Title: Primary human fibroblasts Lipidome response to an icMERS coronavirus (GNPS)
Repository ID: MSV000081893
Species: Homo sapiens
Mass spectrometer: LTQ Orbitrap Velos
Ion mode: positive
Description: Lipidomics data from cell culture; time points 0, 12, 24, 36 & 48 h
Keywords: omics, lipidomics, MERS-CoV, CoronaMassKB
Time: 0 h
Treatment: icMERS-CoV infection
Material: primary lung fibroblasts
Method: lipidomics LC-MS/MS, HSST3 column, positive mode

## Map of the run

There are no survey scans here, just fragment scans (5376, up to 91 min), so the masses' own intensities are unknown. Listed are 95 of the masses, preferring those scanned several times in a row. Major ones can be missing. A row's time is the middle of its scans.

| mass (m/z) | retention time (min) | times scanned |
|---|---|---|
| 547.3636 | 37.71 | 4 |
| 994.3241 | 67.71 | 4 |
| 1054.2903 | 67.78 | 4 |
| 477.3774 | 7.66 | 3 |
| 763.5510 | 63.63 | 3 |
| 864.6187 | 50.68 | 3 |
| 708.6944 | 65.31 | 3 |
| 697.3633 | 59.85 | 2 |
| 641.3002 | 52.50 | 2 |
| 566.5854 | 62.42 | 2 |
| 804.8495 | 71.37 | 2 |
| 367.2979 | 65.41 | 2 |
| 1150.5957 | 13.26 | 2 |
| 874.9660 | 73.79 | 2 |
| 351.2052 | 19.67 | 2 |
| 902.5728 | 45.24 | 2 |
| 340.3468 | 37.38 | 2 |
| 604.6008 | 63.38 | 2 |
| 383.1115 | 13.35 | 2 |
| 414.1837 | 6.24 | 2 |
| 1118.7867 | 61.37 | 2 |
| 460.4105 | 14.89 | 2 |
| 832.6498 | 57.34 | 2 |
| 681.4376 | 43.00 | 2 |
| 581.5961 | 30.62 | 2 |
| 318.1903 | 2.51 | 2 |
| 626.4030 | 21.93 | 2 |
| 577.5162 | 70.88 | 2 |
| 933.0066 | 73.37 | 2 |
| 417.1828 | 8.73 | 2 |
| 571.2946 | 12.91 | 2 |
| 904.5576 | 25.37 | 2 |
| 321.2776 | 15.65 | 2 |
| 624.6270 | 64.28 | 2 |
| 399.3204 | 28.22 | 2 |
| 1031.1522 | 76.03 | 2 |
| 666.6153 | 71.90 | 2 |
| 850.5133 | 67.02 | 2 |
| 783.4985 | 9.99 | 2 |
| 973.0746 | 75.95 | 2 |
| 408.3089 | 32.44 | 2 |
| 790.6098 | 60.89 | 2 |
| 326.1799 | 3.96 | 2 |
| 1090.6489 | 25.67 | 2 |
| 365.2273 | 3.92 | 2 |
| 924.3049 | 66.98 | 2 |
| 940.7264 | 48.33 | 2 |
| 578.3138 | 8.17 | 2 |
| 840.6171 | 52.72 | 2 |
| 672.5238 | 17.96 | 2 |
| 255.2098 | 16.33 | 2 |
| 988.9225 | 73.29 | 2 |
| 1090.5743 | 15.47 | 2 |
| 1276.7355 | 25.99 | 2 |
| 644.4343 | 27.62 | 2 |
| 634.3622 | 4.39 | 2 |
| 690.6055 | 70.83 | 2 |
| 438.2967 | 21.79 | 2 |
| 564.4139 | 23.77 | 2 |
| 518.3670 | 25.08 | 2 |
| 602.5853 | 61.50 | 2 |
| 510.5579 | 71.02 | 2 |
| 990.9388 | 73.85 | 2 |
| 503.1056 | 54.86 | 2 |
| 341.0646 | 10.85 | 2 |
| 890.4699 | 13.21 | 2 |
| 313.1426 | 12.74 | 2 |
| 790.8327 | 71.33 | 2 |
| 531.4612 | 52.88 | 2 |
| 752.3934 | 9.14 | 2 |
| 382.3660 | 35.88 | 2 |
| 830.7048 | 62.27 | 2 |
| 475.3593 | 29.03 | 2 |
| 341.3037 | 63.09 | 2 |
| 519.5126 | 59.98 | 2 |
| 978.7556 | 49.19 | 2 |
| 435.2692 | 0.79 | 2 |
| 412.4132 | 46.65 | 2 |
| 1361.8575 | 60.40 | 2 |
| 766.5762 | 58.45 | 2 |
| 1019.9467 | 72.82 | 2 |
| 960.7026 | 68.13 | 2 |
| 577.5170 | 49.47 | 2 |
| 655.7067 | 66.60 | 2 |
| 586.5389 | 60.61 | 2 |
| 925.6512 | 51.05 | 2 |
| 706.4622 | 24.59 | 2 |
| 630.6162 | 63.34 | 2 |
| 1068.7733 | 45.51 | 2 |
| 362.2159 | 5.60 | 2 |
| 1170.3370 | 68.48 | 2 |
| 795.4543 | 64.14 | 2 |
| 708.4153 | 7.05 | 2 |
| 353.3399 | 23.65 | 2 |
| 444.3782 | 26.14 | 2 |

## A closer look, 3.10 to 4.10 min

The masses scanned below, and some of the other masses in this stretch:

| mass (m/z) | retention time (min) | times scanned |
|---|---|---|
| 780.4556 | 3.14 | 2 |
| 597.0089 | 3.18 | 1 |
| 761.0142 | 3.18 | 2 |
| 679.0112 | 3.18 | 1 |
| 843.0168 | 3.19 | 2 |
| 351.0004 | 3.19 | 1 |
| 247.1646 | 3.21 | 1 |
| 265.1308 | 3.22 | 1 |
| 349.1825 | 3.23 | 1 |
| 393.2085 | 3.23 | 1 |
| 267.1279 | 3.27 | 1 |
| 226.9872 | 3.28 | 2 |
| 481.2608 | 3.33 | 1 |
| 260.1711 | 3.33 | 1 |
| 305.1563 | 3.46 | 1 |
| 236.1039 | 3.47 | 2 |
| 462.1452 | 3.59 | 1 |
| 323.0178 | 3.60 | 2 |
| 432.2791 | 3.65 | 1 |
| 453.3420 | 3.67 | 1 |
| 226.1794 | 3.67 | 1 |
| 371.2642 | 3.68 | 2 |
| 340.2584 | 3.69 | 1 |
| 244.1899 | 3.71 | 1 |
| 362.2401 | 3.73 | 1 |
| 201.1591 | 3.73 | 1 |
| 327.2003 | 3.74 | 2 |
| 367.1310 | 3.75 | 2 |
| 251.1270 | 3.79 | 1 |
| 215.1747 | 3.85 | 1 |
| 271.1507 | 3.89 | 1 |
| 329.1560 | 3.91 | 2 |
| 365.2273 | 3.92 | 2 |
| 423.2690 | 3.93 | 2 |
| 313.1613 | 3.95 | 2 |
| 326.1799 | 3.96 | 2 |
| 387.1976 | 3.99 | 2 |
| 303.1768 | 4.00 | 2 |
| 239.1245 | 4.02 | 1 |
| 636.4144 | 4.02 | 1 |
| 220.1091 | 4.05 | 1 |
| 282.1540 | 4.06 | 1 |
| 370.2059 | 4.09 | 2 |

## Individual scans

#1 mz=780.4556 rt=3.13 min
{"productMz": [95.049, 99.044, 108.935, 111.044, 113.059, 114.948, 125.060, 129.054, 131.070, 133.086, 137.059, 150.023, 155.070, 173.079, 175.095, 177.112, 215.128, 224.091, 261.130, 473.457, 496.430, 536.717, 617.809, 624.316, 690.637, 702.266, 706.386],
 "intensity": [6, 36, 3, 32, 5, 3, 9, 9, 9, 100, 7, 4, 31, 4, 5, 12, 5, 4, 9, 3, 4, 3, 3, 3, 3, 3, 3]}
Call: Fragments with one fitting formula: 155.070 C8H11O3+, 133.086 C6H13O3+, 131.070 C6H11O3+, 111.044 C6H7O2+, 99.044 C5H7O2+. Commonly read as 133.086 (polyethylene glycol unit), though other structures fit.

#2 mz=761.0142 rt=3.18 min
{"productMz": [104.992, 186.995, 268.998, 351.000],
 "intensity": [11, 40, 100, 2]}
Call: Reads as salt cluster ion (C18H27O18Na10+). (p = 0.85)

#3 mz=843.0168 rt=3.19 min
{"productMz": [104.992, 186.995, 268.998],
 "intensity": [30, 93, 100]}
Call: Reads as salt cluster ion (C20H30O20Na11+). (p = 0.66)

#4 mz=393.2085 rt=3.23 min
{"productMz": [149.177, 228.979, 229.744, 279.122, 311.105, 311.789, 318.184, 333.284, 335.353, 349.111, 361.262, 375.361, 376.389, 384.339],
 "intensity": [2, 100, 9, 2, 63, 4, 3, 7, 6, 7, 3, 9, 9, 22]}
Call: Ion formula probably C16H34NaO9+. Another ion of the same compound would help confirm this. Some main peaks are unassigned, so the spectrum may be mixed.

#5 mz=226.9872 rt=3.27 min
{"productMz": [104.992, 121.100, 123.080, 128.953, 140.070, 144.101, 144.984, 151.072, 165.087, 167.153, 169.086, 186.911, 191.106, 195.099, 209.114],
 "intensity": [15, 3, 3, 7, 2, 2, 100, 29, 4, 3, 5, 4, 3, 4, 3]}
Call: Reads as salt cluster ion (C4H7O5Na4+). (p = 0.97)

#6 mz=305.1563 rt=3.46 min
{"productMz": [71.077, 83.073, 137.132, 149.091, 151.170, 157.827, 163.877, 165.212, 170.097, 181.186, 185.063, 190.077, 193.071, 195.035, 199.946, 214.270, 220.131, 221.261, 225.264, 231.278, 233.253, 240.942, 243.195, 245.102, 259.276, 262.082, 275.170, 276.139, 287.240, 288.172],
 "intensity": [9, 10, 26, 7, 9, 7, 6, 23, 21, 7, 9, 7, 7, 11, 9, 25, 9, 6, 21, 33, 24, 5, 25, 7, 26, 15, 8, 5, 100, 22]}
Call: Fragments with one fitting formula: 149.091 C5H13N2O3+, 137.132 C10H17+.

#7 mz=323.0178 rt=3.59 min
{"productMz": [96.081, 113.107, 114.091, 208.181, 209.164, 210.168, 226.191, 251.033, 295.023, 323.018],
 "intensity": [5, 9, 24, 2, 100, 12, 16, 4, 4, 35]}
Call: Fragments with one fitting formula: 114.091 C6H12NO+, 113.107 C6H13N2+, 96.081 C6H10N+.

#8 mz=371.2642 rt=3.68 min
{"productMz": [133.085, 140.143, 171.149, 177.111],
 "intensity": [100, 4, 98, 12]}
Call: Formula candidates: C18H35N4O4+ 0.78. Top candidate: [M+H]+ of C18H34N4O4. Fragments with one fitting formula: 171.149 C9H19N2O+, 133.085 C6H13O3+. Commonly read as 133.085 (polyethylene glycol unit), though other structures fit.

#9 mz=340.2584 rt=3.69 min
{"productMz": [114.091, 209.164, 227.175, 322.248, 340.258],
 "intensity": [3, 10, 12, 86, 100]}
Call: [M+H]+ of C18H33N3O3, probably O=C1CCCCCNC(=O)CCCCCNC(=O)CCCCCN1. (p = 0.75). Class: Lactams.
Ranked candidates for C18H33N3O3 [M+H]+:
- O=C1CCCCCNC(=O)CCCCCNC(=O)CCCCCN1 0.75
- none of these 0.25

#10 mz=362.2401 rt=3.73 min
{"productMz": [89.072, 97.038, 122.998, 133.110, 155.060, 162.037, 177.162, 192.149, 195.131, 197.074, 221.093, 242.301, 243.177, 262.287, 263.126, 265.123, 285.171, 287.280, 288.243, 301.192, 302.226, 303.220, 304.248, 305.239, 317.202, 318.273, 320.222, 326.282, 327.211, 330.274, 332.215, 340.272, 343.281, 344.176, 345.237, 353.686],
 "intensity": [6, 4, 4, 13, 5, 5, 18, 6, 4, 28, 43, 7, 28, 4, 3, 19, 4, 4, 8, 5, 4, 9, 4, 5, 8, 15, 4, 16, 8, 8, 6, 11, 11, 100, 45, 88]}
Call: Comes out with scan 9, and the two masses fit one molecule, C18H33N3O3, as [M+H]+ there and [M+Na]+ here. The ion is then C18H33N3NaO3+.

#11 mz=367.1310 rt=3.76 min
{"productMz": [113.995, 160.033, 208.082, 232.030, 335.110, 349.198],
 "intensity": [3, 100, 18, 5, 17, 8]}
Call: Composition C17H23N2O5S+; not identified further. This scan alone may not settle the call.

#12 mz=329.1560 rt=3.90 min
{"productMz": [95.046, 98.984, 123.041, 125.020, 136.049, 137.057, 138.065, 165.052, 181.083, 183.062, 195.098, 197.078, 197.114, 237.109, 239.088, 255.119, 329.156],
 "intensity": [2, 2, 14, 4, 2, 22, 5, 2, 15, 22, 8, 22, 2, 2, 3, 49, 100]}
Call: Formula candidates: C14H26NaO7+ 0.19.

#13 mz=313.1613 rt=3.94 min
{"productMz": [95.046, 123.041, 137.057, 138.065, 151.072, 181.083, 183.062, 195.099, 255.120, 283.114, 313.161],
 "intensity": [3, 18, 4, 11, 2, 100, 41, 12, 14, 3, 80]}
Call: C14H26NaO6+; most likely C14H26O6 as [M+Na]+. No structure assigned. (p = 0.88)

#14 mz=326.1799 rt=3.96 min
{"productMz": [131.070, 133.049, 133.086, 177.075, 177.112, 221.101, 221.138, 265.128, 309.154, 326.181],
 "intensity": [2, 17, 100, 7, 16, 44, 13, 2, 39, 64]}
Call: [M+NH4]+ of C13H24O8; best candidate, uncertain: 1,3,6,9,12,15,18-heptaoxacycloicosan-2-one, O=C1OCCOCCOCCOCCOCCOCCO1. (p = 0.70).
Ranked candidates for C13H24O8 [M+NH4]+:
- 1,3,6,9,12,15,18-heptaoxacycloicosan-2-one, O=C1OCCOCCOCCOCCOCCOCCO1 0.70
- 1,4,7,10,13,16-hexaoxacyclooctadecane-2-carboxylic acid, O=C(O)C1COCCOCCOCCOCCOCCO1 0.05
- none of these 0.25

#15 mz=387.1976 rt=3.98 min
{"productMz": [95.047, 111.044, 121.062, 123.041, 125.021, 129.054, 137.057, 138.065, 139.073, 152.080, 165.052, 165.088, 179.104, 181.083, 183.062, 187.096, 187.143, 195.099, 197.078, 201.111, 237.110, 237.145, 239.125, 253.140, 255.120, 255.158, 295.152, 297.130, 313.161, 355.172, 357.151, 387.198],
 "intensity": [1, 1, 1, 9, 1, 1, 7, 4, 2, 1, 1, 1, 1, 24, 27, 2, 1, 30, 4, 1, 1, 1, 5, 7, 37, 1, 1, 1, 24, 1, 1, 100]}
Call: C17H32NaO8+; most likely C17H32O8 as [M+Na]+. No structure assigned. (p = 0.86)

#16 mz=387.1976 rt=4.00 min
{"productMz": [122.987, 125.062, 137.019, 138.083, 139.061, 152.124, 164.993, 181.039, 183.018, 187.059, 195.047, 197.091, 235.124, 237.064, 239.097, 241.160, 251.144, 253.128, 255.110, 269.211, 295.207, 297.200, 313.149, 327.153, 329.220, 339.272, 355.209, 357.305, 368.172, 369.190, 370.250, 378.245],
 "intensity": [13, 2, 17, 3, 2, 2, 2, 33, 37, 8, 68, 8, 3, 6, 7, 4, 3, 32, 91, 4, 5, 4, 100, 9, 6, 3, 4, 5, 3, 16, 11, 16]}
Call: Ion formula probably C17H32NaO8+. This scan alone may not settle the call. Some main peaks are unassigned, so the spectrum may be mixed.

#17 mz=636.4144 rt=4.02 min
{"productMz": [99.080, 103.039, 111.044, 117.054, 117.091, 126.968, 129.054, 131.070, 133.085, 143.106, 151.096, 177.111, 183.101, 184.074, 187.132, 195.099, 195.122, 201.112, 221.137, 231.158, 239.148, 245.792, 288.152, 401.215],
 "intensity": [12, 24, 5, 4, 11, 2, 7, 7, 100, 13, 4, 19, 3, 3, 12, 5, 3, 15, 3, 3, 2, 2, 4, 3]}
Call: Ion formula probably C28H62NO14+. (p = 0.64).
Ranked candidates for C28H58O14 [M+NH4]+:
- OCCOCCOCCOCCOCCOCCOCCCCOCCOCCOCCOCCOCCOCCO (in silico) 0.08
- OCCOCCOCCOCCOCCOCCCCOCCOCCOCCOCCOCCOCCOCCO (in silico) 0.03
- none of these 0.89

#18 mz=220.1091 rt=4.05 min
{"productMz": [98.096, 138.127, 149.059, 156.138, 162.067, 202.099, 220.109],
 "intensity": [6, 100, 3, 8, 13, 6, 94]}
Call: Formula candidates: C10H19ClNO2+ 0.14. Fragments with one fitting formula: 156.138 C9H18NO+, 138.127 C9H16N+, 98.096 C6H12N+.

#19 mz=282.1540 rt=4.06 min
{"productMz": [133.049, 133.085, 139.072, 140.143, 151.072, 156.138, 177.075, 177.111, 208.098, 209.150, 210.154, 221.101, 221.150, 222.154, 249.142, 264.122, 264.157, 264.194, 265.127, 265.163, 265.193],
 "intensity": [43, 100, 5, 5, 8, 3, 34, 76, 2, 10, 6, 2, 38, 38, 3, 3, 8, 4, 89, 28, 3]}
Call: [M+NH4]+ of C11H20O7; best candidate, uncertain: 1,3,6,9,12,15-hexaoxacycloheptadecan-2-one, O=C1OCCOCCOCCOCCOCCO1. (p = 0.66).
Ranked candidates for C11H20O7 [M+NH4]+:
- 1,3,6,9,12,15-hexaoxacycloheptadecan-2-one, O=C1OCCOCCOCCOCCOCCO1 0.66
- 1,3,6,9,12,15-hexaoxacycloheptadecan-4-one, O=C1COCCOCCOCCOCCOCO1 0.03
- none of these 0.31

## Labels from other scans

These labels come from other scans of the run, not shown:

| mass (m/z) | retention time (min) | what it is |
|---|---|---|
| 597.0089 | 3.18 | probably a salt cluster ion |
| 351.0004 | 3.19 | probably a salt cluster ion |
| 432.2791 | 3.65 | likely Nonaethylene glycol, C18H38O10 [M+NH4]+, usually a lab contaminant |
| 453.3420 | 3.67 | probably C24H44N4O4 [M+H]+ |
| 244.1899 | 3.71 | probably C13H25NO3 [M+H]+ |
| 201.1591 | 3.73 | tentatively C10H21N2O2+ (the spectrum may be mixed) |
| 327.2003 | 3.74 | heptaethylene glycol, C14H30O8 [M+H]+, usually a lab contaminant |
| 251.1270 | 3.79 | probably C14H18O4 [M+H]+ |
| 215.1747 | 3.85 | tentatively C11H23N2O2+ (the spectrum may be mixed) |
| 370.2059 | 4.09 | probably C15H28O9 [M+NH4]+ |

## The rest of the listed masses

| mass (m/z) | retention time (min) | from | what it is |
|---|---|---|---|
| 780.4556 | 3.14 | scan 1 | unlabelled |
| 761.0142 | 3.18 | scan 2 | probably a salt cluster ion |
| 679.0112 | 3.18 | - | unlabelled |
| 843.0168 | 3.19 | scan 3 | probably a salt cluster ion |
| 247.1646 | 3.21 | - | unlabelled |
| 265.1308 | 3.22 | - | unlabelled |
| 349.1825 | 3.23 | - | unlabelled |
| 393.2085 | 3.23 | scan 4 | tentatively C16H34NaO9+ (the spectrum may be mixed) |
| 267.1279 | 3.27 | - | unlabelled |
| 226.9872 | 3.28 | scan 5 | probably a salt cluster ion |
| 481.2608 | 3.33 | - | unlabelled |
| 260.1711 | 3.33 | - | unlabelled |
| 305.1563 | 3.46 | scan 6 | unlabelled |
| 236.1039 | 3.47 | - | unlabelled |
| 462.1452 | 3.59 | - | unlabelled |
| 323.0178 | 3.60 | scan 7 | unlabelled |
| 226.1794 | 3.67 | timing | probably [M+H-H2O]+ of the molecule that gives 244.1899 (C13H25NO3) |
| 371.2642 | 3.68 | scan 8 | unlabelled |
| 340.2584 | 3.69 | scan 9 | likely O=C1CCCCCNC(=O)CCCCCNC(=O)CCCCCN1, C18H33N3O3 [M+H]+, usually a lab contaminant |
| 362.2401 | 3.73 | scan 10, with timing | probably [M+Na]+ of the molecule that gives 340.2584 (likely O=C1CCCCCNC(=O)CCCCCNC(=O)CCCCCN1), usually a lab contaminant |
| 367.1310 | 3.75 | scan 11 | probably C17H23N2O5S+ |
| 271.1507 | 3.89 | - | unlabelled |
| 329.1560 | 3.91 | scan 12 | unlabelled |
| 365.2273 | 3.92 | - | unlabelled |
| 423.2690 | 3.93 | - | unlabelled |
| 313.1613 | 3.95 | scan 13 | probably C14H26O6 [M+Na]+ |
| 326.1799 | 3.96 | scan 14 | tentatively 1,3,6,9,12,15,18-heptaoxacycloicosan-2-one, C13H24O8 [M+NH4]+, usually a lab contaminant |
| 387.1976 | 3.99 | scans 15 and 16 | probably C17H32O8 [M+Na]+ |
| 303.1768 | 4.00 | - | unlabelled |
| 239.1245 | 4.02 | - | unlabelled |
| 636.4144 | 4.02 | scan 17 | tentatively C28H62NO14+ |
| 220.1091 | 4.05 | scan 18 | unlabelled |
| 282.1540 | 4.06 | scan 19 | tentatively 1,3,6,9,12,15-hexaoxacycloheptadecan-2-one, C11H20O7 [M+NH4]+, usually a lab contaminant |

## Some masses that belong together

- At 3.69 min, 2 masses probably come from one molecule, likely O=C1CCCCCNC(=O)CCCCCNC(=O)CCCCCN1 (C18H33N3O3), usually a lab contaminant: 340.2584 [M+H]+ and 362.2401 [M+Na]+.
- At 3.71 min, 2 masses probably come from one molecule, C13H25NO3: 244.1899 [M+H]+ and 226.1794 [M+H-H2O]+.